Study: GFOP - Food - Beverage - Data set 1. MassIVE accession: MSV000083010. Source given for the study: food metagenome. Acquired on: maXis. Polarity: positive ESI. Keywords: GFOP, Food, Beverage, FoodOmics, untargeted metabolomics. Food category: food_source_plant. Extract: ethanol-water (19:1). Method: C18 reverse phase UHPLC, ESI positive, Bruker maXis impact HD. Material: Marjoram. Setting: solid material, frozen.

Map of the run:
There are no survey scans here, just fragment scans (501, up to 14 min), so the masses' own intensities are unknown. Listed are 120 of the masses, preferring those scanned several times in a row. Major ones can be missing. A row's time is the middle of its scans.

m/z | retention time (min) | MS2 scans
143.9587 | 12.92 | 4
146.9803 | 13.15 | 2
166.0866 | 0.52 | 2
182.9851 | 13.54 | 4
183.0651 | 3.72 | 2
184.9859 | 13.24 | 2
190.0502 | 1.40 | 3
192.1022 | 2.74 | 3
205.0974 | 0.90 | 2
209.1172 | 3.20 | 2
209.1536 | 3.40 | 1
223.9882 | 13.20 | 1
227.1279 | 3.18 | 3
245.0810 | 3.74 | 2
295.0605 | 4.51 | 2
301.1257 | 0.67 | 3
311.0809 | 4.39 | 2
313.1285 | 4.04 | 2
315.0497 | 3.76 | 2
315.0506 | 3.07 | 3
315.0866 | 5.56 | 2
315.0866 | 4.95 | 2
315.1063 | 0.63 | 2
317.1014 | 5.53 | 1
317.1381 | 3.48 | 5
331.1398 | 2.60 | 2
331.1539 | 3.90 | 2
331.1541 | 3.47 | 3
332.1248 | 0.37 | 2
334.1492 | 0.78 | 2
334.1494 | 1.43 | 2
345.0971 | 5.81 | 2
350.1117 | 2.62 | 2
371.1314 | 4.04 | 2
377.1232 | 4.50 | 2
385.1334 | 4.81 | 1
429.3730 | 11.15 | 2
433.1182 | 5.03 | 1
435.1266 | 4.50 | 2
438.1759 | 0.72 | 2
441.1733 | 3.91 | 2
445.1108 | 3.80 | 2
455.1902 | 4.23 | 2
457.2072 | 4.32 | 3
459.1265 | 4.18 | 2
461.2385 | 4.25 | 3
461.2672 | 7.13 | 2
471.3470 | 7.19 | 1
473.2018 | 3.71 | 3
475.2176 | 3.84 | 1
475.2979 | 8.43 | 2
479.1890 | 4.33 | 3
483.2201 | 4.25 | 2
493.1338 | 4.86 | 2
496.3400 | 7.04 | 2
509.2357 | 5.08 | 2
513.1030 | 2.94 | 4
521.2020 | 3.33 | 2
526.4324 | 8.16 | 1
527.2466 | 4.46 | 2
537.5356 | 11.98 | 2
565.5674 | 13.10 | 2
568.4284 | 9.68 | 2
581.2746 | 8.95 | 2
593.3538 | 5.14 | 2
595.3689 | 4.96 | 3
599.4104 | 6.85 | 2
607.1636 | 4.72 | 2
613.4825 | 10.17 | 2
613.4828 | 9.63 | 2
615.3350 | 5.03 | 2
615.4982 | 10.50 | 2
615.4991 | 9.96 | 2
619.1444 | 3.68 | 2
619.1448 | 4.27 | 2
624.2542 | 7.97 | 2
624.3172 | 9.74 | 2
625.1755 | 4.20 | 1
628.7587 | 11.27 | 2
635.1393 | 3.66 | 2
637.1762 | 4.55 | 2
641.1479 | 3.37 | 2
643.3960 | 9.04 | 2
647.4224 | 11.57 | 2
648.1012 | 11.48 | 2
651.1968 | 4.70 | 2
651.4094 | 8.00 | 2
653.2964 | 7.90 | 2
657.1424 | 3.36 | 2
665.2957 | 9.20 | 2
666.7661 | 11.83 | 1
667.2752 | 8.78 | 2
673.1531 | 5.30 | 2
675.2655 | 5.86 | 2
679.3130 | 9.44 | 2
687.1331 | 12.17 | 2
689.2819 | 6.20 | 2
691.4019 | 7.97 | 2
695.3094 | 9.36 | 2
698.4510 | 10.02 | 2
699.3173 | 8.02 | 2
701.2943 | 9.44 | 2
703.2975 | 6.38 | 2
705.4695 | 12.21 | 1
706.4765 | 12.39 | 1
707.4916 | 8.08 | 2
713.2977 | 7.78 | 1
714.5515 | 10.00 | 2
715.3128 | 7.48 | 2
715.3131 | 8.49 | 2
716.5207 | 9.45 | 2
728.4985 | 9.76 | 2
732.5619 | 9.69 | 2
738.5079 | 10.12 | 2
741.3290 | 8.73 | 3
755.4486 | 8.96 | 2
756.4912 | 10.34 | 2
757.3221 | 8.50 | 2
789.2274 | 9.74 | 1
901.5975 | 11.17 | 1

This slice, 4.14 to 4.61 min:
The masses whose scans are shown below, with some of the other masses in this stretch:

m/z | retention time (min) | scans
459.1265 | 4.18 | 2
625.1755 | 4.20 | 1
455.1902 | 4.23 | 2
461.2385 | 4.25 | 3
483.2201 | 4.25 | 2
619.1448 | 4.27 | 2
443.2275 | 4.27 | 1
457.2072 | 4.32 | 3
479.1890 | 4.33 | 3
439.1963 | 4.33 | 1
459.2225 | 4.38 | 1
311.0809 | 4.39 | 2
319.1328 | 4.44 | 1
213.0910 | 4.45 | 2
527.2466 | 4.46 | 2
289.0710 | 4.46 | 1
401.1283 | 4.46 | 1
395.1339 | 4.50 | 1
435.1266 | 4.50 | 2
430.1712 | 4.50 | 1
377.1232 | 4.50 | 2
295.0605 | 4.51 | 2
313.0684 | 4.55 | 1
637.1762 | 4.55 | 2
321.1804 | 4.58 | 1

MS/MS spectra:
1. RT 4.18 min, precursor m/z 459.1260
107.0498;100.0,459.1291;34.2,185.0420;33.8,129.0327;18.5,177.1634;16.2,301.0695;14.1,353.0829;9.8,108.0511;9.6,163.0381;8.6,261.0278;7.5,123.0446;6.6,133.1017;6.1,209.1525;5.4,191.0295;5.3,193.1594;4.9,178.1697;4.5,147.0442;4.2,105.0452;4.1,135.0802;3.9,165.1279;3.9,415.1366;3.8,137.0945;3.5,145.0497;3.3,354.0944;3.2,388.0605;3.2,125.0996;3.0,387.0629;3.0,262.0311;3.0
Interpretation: Likely formula C21H24O10 ([M+Na]+, ion C21H24NaO10+).
Peak formulas, by exact mass:
107.0498 C7H7O+
123.0446 C7H7O2+
133.1017 C10H13+
147.0442 C9H7O2+
177.1634 C13H21+
185.0420 C6H10NaO5+
193.1594 C13H21O+
301.0695 C14H14NaO6+
459.1291 C21H24NaO10+ precursor
Structure candidates for C21H24O10 [M+Na]+, most likely first:
Phloridzin, O=C(CCc1ccc(O)cc1)c1c(O)cc(O)cc1OC1OC(CO)C(O)C(O)C1O 0.33
other 0.67

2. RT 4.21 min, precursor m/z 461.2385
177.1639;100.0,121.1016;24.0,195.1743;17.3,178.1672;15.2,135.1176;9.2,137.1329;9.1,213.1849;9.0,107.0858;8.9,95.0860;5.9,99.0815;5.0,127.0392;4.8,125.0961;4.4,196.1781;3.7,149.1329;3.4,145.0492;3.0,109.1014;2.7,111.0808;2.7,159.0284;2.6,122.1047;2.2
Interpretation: Composition C22H37O10+; not identified further.
Peak formulas, by exact mass:
95.0860 C7H11+
99.0815 C6H11O+
107.0858 C8H11+
121.1016 C9H13+
125.0961 C8H13O+
127.0392 C6H7O3+
135.1176 C10H15+
137.1329 C10H17+
177.1639 C13H21+
195.1743 C13H23O+
213.1849 C13H25O2+

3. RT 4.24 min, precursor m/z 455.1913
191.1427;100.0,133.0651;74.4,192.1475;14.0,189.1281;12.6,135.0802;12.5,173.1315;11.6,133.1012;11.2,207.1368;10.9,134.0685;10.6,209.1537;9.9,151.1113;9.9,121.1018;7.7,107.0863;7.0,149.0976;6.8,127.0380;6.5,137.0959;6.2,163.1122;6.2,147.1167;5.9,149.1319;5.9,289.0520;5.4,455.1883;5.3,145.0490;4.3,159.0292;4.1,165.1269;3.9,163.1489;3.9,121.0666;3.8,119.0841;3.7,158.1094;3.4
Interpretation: Tentative composition C22H31O10+.
Peak formulas, by exact mass:
107.0863 C8H11+
121.1018 C9H13+
133.0651 C9H9O+
133.1012 C10H13+
135.0802 C9H11O+
137.0959 C9H13O+
145.0490 C6H9O4+
147.1167 C11H15+
149.1319 C11H17+
151.1113 C10H15O+
159.0292 C6H7O5+
163.1122 C11H15O+
189.1281 C13H17O+
191.1427 C13H19O+
209.1537 C13H21O2+
455.1883 C22H31O10+ precursor

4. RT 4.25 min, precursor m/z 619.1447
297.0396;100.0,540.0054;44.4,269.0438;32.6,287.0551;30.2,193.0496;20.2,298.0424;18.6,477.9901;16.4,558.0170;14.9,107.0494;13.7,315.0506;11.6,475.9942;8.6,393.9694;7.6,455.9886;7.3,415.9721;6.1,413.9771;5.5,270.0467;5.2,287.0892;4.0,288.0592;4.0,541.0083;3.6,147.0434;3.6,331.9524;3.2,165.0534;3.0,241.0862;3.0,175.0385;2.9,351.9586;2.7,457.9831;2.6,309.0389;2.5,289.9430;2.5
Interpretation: Tentative composition C32H27O13+.
Peak formulas, by exact mass:
107.0494 C7H7O+
193.0496 C10H9O4+
287.0551 C15H11O6+
297.0396 C16H9O6+
315.0506 C16H11O7+

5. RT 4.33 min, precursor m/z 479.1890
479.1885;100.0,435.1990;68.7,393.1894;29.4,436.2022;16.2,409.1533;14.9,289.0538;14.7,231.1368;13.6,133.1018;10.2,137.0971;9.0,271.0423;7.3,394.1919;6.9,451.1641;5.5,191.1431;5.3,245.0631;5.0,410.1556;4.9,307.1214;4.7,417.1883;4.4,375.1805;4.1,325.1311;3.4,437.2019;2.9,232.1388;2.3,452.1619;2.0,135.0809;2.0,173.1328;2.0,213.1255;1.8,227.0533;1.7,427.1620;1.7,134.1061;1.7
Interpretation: Likely formula C22H32O10 ([M+Na]+, ion C22H32NaO10+).
Peak formulas, by exact mass:
133.1018 C10H13+
137.0971 C9H13O+
191.1431 C13H19O+
231.1368 C13H20NaO2+
245.0631 C8H14NaO7+
271.0423 C9H12NaO8+
289.0538 C9H14NaO9+
375.1805 C21H27O6+
393.1894 C19H30NaO7+ (loss of C3H2O3)
417.1883 C21H30NaO7+ (loss of CH2O3)
435.1990 C21H32NaO8+ (loss of CO2)
479.1885 C22H32NaO10+ precursor
Structure candidates for C22H32O10 [M+Na]+, most likely first:
CC1=CC(=O)CC(C)(C)C1C=CC(C)OC1OC(COC(=O)CC(=O)O)C(O)C(O)C1O (in silico) 0.19
other 0.81

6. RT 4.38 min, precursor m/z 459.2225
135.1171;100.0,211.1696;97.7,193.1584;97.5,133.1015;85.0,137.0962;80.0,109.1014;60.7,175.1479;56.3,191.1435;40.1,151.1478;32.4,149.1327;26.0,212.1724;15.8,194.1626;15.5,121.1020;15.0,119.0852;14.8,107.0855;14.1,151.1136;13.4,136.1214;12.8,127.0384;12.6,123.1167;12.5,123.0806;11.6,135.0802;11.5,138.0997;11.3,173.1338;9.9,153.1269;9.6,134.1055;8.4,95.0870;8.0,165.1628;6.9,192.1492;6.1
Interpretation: Tentatively CC1=CC(=O)CC(C)(C)C1CCC(C)OC1OC(COC(=O)CC(=O)O)C(O)C(O)C1O or a related isomer (C22H34O10, [M+H]+). Class: Fatty Acyls.
Peak formulas, by exact mass:
107.0855 C8H11+
109.1014 C8H13+
119.0852 C9H11+
121.1020 C9H13+
123.0806 C8H11O+
123.1167 C9H15+
127.0384 C6H7O3+
133.1015 C10H13+
135.0802 C9H11O+
135.1171 C10H15+
137.0962 C9H13O+
149.1327 C11H17+
151.1478 C11H19+
153.1269 C10H17O+
173.1338 C13H17+
175.1479 C13H19+
191.1435 C13H19O+
193.1584 C13H21O+
211.1696 C13H23O2+

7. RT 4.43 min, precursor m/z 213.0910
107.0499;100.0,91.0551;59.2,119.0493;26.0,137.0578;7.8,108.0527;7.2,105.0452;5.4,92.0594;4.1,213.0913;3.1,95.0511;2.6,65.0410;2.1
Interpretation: Composition C14H13O2+; not identified further.
Peak formulas, by exact mass:
91.0551 C7H7+
107.0499 C7H7O+
119.0493 C8H7O+ (loss of C6H6O)
213.0913 C14H13O2+ precursor

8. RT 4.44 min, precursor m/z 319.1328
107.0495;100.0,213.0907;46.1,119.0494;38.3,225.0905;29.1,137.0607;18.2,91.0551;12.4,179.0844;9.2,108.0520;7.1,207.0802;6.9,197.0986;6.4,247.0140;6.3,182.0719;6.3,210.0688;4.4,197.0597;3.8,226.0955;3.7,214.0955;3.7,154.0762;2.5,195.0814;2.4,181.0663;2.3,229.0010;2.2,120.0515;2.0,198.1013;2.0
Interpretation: Composition C21H19O3+; not identified further.
Peak formulas, by exact mass:
91.0551 C7H7+
107.0495 C7H7O+
119.0494 C8H7O+
137.0607 C8H9O2+
207.0802 C15H11O+
213.0907 C14H13O2+

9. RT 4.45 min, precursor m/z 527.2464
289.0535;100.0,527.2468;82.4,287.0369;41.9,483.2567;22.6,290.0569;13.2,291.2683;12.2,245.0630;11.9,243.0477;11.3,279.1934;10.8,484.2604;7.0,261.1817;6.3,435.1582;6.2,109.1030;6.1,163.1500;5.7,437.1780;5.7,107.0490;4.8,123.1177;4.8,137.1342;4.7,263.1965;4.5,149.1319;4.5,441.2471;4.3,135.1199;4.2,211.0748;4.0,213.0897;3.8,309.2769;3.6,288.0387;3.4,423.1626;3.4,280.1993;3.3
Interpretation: Likely formula C24H40O11 ([M+Na]+, ion C24H40NaO11+).
Peak formulas, by exact mass:
107.0490 C7H7O+
123.1177 C9H15+
149.1319 C11H17+
243.0477 C8H12NaO7+
245.0630 C8H14NaO7+
279.1934 C15H28NaO3+
287.0369 C9H12NaO9+
289.0535 C9H14NaO9+
291.2683 C20H35O+
437.1780 C20H30NaO9+ (loss of C4H10O2)
441.2471 C21H38NaO8+ (loss of C3H2O3)
483.2567 C23H40NaO9+ (loss of CO2)
527.2468 C24H40NaO11+ precursor

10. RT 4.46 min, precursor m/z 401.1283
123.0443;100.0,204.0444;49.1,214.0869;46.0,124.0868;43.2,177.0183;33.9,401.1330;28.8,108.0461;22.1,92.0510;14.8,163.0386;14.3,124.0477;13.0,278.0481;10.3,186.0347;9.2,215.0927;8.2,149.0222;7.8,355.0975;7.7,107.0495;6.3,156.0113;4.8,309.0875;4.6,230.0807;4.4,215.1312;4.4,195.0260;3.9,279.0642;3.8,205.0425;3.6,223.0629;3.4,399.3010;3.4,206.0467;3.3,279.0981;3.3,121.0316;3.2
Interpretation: Likely formula C19H20N4O4S ([M+H]+, ion C19H21N4O4S+).
Peak formulas, by exact mass:
107.0495 C7H7O+
123.0443 C7H7O2+
124.0868 C6H10N3+
156.0113 C6H6NO2S+
163.0386 C9H7O3+
177.0183 C9H5O4+
278.0481 C13H12NO4S+
309.0875 C17H13N2O4+ (loss of C2H8N2S)
401.1330 C19H21N4O4S+ precursor
Structure candidates for C19H20N4O4S [M+H]+, most likely first:
CCc1ccc(C(=O)Nc2ccc(S(=O)(=O)Nc3nc(C)cc(C)n3)cc2)o1 0.39
Cc1cc(NS(=O)(=O)c2ccc(NC(=O)CCc3ccco3)cc2)nc(C)n1 0.05
other 0.56

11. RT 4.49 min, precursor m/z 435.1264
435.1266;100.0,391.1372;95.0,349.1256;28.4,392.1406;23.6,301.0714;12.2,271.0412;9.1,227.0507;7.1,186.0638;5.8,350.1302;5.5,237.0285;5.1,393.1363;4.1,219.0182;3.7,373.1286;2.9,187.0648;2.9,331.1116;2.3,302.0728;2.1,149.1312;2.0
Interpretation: Likely formula C19H24O10 ([M+Na]+, ion C19H24NaO10+).
Peak formulas, by exact mass:
301.0714 C16H13O6+
349.1256 C16H22NaO7+ (loss of C3H2O3)
391.1372 C18H24NaO8+ (loss of CO2)
435.1266 C19H24NaO10+ precursor
Structure candidates for C19H24O10 [M+Na]+, most likely first:
C=CCc1ccc(OC2OC(COC(=O)CC(=O)O)C(O)C(O)C2O)c(OC)c1 0.34
other 0.66

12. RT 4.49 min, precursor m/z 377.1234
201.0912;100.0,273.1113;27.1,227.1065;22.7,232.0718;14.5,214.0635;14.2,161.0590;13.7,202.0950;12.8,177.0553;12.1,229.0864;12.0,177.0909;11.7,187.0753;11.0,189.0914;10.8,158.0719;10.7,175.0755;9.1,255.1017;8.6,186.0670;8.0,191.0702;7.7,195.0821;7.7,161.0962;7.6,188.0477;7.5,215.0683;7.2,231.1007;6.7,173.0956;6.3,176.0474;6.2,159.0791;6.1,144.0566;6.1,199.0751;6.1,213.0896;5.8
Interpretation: Likely formula C19H20O8 ([M+H]+, ion C19H21O8+).
Peak formulas, by exact mass:
161.0962 C11H13O+
173.0956 C12H13O+
175.0755 C11H11O2+
177.0553 C10H9O3+
177.0909 C11H13O2+
187.0753 C12H11O2+
189.0914 C12H13O2+
191.0702 C11H11O3+
199.0751 C13H11O2+
201.0912 C13H13O2+
214.0635 C13H10O3+•
227.1065 C15H15O2+
229.0864 C14H13O3+
255.1017 C16H15O3+

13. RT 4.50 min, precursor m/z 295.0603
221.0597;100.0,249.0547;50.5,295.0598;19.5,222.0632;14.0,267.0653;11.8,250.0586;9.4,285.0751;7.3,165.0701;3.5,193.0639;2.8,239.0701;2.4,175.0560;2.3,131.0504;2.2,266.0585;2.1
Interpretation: Composition C17H11O5+; not identified further.
Peak formulas, by exact mass:
221.0597 C15H9O2+ (loss of C2H2O3)
249.0547 C16H9O3+ (loss of CH2O2)
267.0653 C16H11O4+ (loss of CO)
295.0598 C17H11O5+ precursor

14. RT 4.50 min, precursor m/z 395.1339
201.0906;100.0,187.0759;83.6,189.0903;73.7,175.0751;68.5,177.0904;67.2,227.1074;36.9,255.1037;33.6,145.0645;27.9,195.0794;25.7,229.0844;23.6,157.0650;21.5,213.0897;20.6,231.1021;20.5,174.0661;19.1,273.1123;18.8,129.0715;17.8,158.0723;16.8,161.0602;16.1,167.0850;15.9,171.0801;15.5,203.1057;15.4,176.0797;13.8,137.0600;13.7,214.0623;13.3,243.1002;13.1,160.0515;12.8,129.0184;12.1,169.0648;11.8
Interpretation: Composition C19H23O9+; not identified further.
Peak formulas, by exact mass:
129.0184 C5H5O4+
137.0600 C8H9O2+
145.0645 C10H9O+
157.0650 C11H9O+
158.0723 C11H10O+•
160.0515 C10H8O2+•
161.0602 C10H9O2+
167.0850 C13H11+
169.0648 C12H9O+
171.0801 C12H11O+
175.0751 C11H11O2+
177.0904 C11H13O2+
187.0759 C12H11O2+
201.0906 C13H13O2+
214.0623 C13H10O3+•
227.1074 C15H15O2+
231.1021 C14H15O3+
273.1123 C16H17O4+

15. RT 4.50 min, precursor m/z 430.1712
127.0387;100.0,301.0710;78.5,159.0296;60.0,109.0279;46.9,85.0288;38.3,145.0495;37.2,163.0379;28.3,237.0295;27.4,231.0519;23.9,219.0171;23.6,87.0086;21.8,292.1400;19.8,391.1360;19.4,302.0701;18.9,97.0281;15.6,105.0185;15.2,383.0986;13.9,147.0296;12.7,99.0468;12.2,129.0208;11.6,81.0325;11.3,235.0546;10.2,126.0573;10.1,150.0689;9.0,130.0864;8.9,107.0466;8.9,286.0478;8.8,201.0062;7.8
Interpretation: Comes out with scan 11, and the two masses fit one molecule, C19H24O10, as [M+Na]+ there and [M+NH4]+ here. So this ion is probably C19H28NO10+.
Peak formulas, by exact mass:
85.0288 C4H5O2+
87.0086 C3H3O3+
97.0281 C5H5O2+
105.0185 C3H5O4+
109.0279 C6H5O2+
127.0387 C6H7O3+
145.0495 C6H9O4+
147.0296 C5H7O5+
159.0296 C6H7O5+
292.1400 C12H22NO7+
301.0710 C16H13O6+

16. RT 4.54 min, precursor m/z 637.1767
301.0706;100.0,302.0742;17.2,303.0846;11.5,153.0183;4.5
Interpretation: Composition C29H33O16+; not identified further.
Peak formulas, by exact mass:
153.0183 C7H5O4+
301.0706 C16H13O6+

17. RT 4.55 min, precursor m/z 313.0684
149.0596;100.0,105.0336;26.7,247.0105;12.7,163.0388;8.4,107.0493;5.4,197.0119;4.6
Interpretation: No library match. Candidate ion formulas, none certain: C10H18O9P+, score 0.66; C15H14NaO6+, score 0.13. Top candidate: [M+H]+ of C10H17O9P. If C10H18O9P+: assigned product ions: 163.0388 C9H7O3+, 149.0596 C9H9O2+, 107.0493 C7H7O+, 105.0336 C7H5O+.

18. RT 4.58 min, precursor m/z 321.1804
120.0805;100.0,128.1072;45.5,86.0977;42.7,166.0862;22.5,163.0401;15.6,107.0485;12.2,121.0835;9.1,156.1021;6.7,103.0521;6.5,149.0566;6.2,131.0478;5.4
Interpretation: Likely formula C17H24N2O4 ([M+H]+, ion C17H25N2O4+). Class: Carboxylic acids and derivatives.
Peak formulas, by exact mass:
107.0485 C7H7O+
120.0805 C8H10N+
128.1072 C7H14NO+
149.0566 C4H9N2O4+
156.1021 C8H14NO2+
163.0401 C9H7O3+
166.0862 C9H12NO2+
Structure candidates for C17H24N2O4 [M+H]+, most likely first:
CC(=O)NC(CC(C)C)C(=O)NC(Cc1ccccc1)C(=O)O 0.20
CCC(C)C(NC(C)=O)C(=O)NC(Cc1ccccc1)C(=O)O (in silico) 0.16
other 0.64

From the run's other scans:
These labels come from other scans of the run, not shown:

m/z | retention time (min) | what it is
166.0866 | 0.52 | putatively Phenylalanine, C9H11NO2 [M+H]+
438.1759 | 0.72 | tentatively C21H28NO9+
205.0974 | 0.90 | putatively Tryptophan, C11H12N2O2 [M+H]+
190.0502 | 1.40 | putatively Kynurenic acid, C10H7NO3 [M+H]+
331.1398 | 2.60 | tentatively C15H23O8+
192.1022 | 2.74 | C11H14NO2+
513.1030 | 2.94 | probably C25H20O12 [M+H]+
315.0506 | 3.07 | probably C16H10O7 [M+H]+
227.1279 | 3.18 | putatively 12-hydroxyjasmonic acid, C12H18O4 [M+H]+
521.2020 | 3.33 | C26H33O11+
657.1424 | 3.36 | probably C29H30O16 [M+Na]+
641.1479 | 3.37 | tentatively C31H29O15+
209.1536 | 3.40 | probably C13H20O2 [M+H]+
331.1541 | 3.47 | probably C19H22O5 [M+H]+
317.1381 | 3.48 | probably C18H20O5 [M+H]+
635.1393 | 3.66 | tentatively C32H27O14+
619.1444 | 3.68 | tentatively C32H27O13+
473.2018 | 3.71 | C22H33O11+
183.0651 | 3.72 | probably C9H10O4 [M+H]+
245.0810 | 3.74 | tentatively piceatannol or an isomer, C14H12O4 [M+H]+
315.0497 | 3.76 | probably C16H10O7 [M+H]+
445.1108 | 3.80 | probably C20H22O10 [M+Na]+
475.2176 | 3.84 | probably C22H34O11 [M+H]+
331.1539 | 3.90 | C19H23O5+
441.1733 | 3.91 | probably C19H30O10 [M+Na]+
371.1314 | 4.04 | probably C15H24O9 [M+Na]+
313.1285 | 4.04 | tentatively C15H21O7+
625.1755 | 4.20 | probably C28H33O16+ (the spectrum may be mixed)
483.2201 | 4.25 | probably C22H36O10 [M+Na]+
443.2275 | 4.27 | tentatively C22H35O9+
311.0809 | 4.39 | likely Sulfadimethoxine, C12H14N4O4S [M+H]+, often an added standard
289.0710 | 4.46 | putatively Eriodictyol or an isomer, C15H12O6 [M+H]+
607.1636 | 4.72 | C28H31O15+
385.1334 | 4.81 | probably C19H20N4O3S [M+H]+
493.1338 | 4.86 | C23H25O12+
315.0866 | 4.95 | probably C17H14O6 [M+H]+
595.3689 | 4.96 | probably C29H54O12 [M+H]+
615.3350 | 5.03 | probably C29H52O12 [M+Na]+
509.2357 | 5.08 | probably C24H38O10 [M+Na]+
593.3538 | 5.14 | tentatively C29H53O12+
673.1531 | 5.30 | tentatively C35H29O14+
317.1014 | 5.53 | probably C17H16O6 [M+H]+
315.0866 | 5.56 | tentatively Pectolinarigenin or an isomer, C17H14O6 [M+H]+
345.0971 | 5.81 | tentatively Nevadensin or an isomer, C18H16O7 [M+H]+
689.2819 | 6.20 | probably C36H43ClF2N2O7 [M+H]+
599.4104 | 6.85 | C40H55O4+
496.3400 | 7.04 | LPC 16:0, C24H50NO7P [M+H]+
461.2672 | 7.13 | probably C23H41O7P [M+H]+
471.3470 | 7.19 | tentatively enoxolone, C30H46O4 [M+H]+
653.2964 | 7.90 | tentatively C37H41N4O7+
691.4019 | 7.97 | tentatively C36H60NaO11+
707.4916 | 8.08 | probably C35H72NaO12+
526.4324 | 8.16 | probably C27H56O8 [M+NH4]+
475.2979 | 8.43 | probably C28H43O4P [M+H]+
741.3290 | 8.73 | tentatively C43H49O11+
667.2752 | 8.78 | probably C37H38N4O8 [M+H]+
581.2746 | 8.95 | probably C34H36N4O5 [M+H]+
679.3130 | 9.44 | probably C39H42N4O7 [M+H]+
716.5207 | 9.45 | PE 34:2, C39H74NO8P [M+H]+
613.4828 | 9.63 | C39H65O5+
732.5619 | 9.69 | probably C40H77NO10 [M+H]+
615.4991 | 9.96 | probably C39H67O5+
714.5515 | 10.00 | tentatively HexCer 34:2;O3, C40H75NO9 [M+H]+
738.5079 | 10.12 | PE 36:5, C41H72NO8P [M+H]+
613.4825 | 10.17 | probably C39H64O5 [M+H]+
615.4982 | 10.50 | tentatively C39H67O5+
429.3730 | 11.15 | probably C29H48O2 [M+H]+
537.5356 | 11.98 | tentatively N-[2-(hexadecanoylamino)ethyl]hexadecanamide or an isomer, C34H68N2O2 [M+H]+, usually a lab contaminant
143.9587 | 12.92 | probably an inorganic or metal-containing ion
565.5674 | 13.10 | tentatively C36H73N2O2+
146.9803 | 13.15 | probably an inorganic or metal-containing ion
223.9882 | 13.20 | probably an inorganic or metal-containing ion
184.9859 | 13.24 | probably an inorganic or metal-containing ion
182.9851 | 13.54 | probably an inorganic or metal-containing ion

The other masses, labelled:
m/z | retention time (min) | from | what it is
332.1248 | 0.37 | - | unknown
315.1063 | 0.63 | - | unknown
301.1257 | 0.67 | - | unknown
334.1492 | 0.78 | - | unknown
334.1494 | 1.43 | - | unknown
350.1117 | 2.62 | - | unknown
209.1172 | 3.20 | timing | probably [M+H-H2O]+ of the molecule that gives 227.1279 (putatively 12-hydroxyjasmonic acid)
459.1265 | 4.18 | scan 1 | probably C21H24O10 [M+Na]+
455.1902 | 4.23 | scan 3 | tentatively C22H31O10+
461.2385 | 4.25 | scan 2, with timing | probably [M+H]+ of the molecule that gives 483.2201 (C22H36O10)
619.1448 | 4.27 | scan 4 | tentatively C32H27O13+
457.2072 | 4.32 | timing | probably [M+H]+ of the molecule that gives 479.1890 (C22H32O10)
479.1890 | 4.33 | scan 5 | probably C22H32O10 [M+Na]+
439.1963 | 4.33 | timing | probably [M+H-H2O]+ of the molecule that gives 479.1890 (C22H32O10)
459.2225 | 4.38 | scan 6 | tentatively CC1=CC(=O)CC(C)(C)C1CCC(C)OC1OC(COC(=O)CC(=O)O)C(O)C(O)C1O or an isomer, C22H34O10 [M+H]+
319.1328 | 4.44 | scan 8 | C21H19O3+
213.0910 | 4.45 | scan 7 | C14H13O2+
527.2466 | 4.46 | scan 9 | probably C24H40O11 [M+Na]+
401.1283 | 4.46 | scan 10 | probably C19H20N4O4S [M+H]+
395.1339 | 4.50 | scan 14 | C19H23O9+
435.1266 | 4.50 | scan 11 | probably C19H24O10 [M+Na]+
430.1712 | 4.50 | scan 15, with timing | probably [M+NH4]+ of the molecule that gives 435.1266 (C19H24O10)
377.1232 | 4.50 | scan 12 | probably C19H20O8 [M+H]+
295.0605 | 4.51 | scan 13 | C17H11O5+
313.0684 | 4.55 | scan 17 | unknown
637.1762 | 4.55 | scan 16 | C29H33O16+
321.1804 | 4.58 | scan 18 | probably C17H24N2O4 [M+H]+
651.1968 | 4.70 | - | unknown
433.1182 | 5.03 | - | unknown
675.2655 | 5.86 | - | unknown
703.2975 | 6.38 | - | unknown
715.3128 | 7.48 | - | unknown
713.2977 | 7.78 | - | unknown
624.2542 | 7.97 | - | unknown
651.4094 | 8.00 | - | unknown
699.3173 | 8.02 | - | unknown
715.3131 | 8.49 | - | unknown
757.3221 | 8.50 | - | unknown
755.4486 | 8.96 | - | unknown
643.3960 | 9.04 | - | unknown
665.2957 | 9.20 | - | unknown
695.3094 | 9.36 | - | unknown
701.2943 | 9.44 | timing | probably [M+Na]+ of the molecule that gives 679.3130 (C39H42N4O7)
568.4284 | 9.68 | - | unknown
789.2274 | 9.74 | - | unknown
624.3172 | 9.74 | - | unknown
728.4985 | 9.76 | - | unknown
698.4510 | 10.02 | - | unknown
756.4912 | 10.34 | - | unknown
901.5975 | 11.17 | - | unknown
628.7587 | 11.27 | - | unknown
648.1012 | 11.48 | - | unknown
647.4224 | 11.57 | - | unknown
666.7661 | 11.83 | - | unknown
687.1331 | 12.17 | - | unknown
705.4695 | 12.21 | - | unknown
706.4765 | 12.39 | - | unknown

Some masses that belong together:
- At 3.18 min, 2 masses probably come from one molecule, putatively 12-hydroxyjasmonic acid (C12H18O4): 227.1279 [M+H]+ and 209.1172 [M+H-H2O]+.
- At 4.25 min, 2 masses probably come from one molecule, C22H36O10: 483.2201 [M+Na]+ and 461.2385 [M+H]+.
- At 4.33 min, 3 masses probably come from one molecule, C22H32O10: 479.1890 [M+Na]+, 457.2072 [M+H]+ and 439.1963 [M+H-H2O]+.
- At 4.50 min, 2 masses probably come from one molecule, C19H24O10: 435.1266 [M+Na]+ and 430.1712 [M+NH4]+.
- At 9.44 min, 2 masses probably come from one molecule, C39H42N4O7: 679.3130 [M+H]+ and 701.2943 [M+Na]+.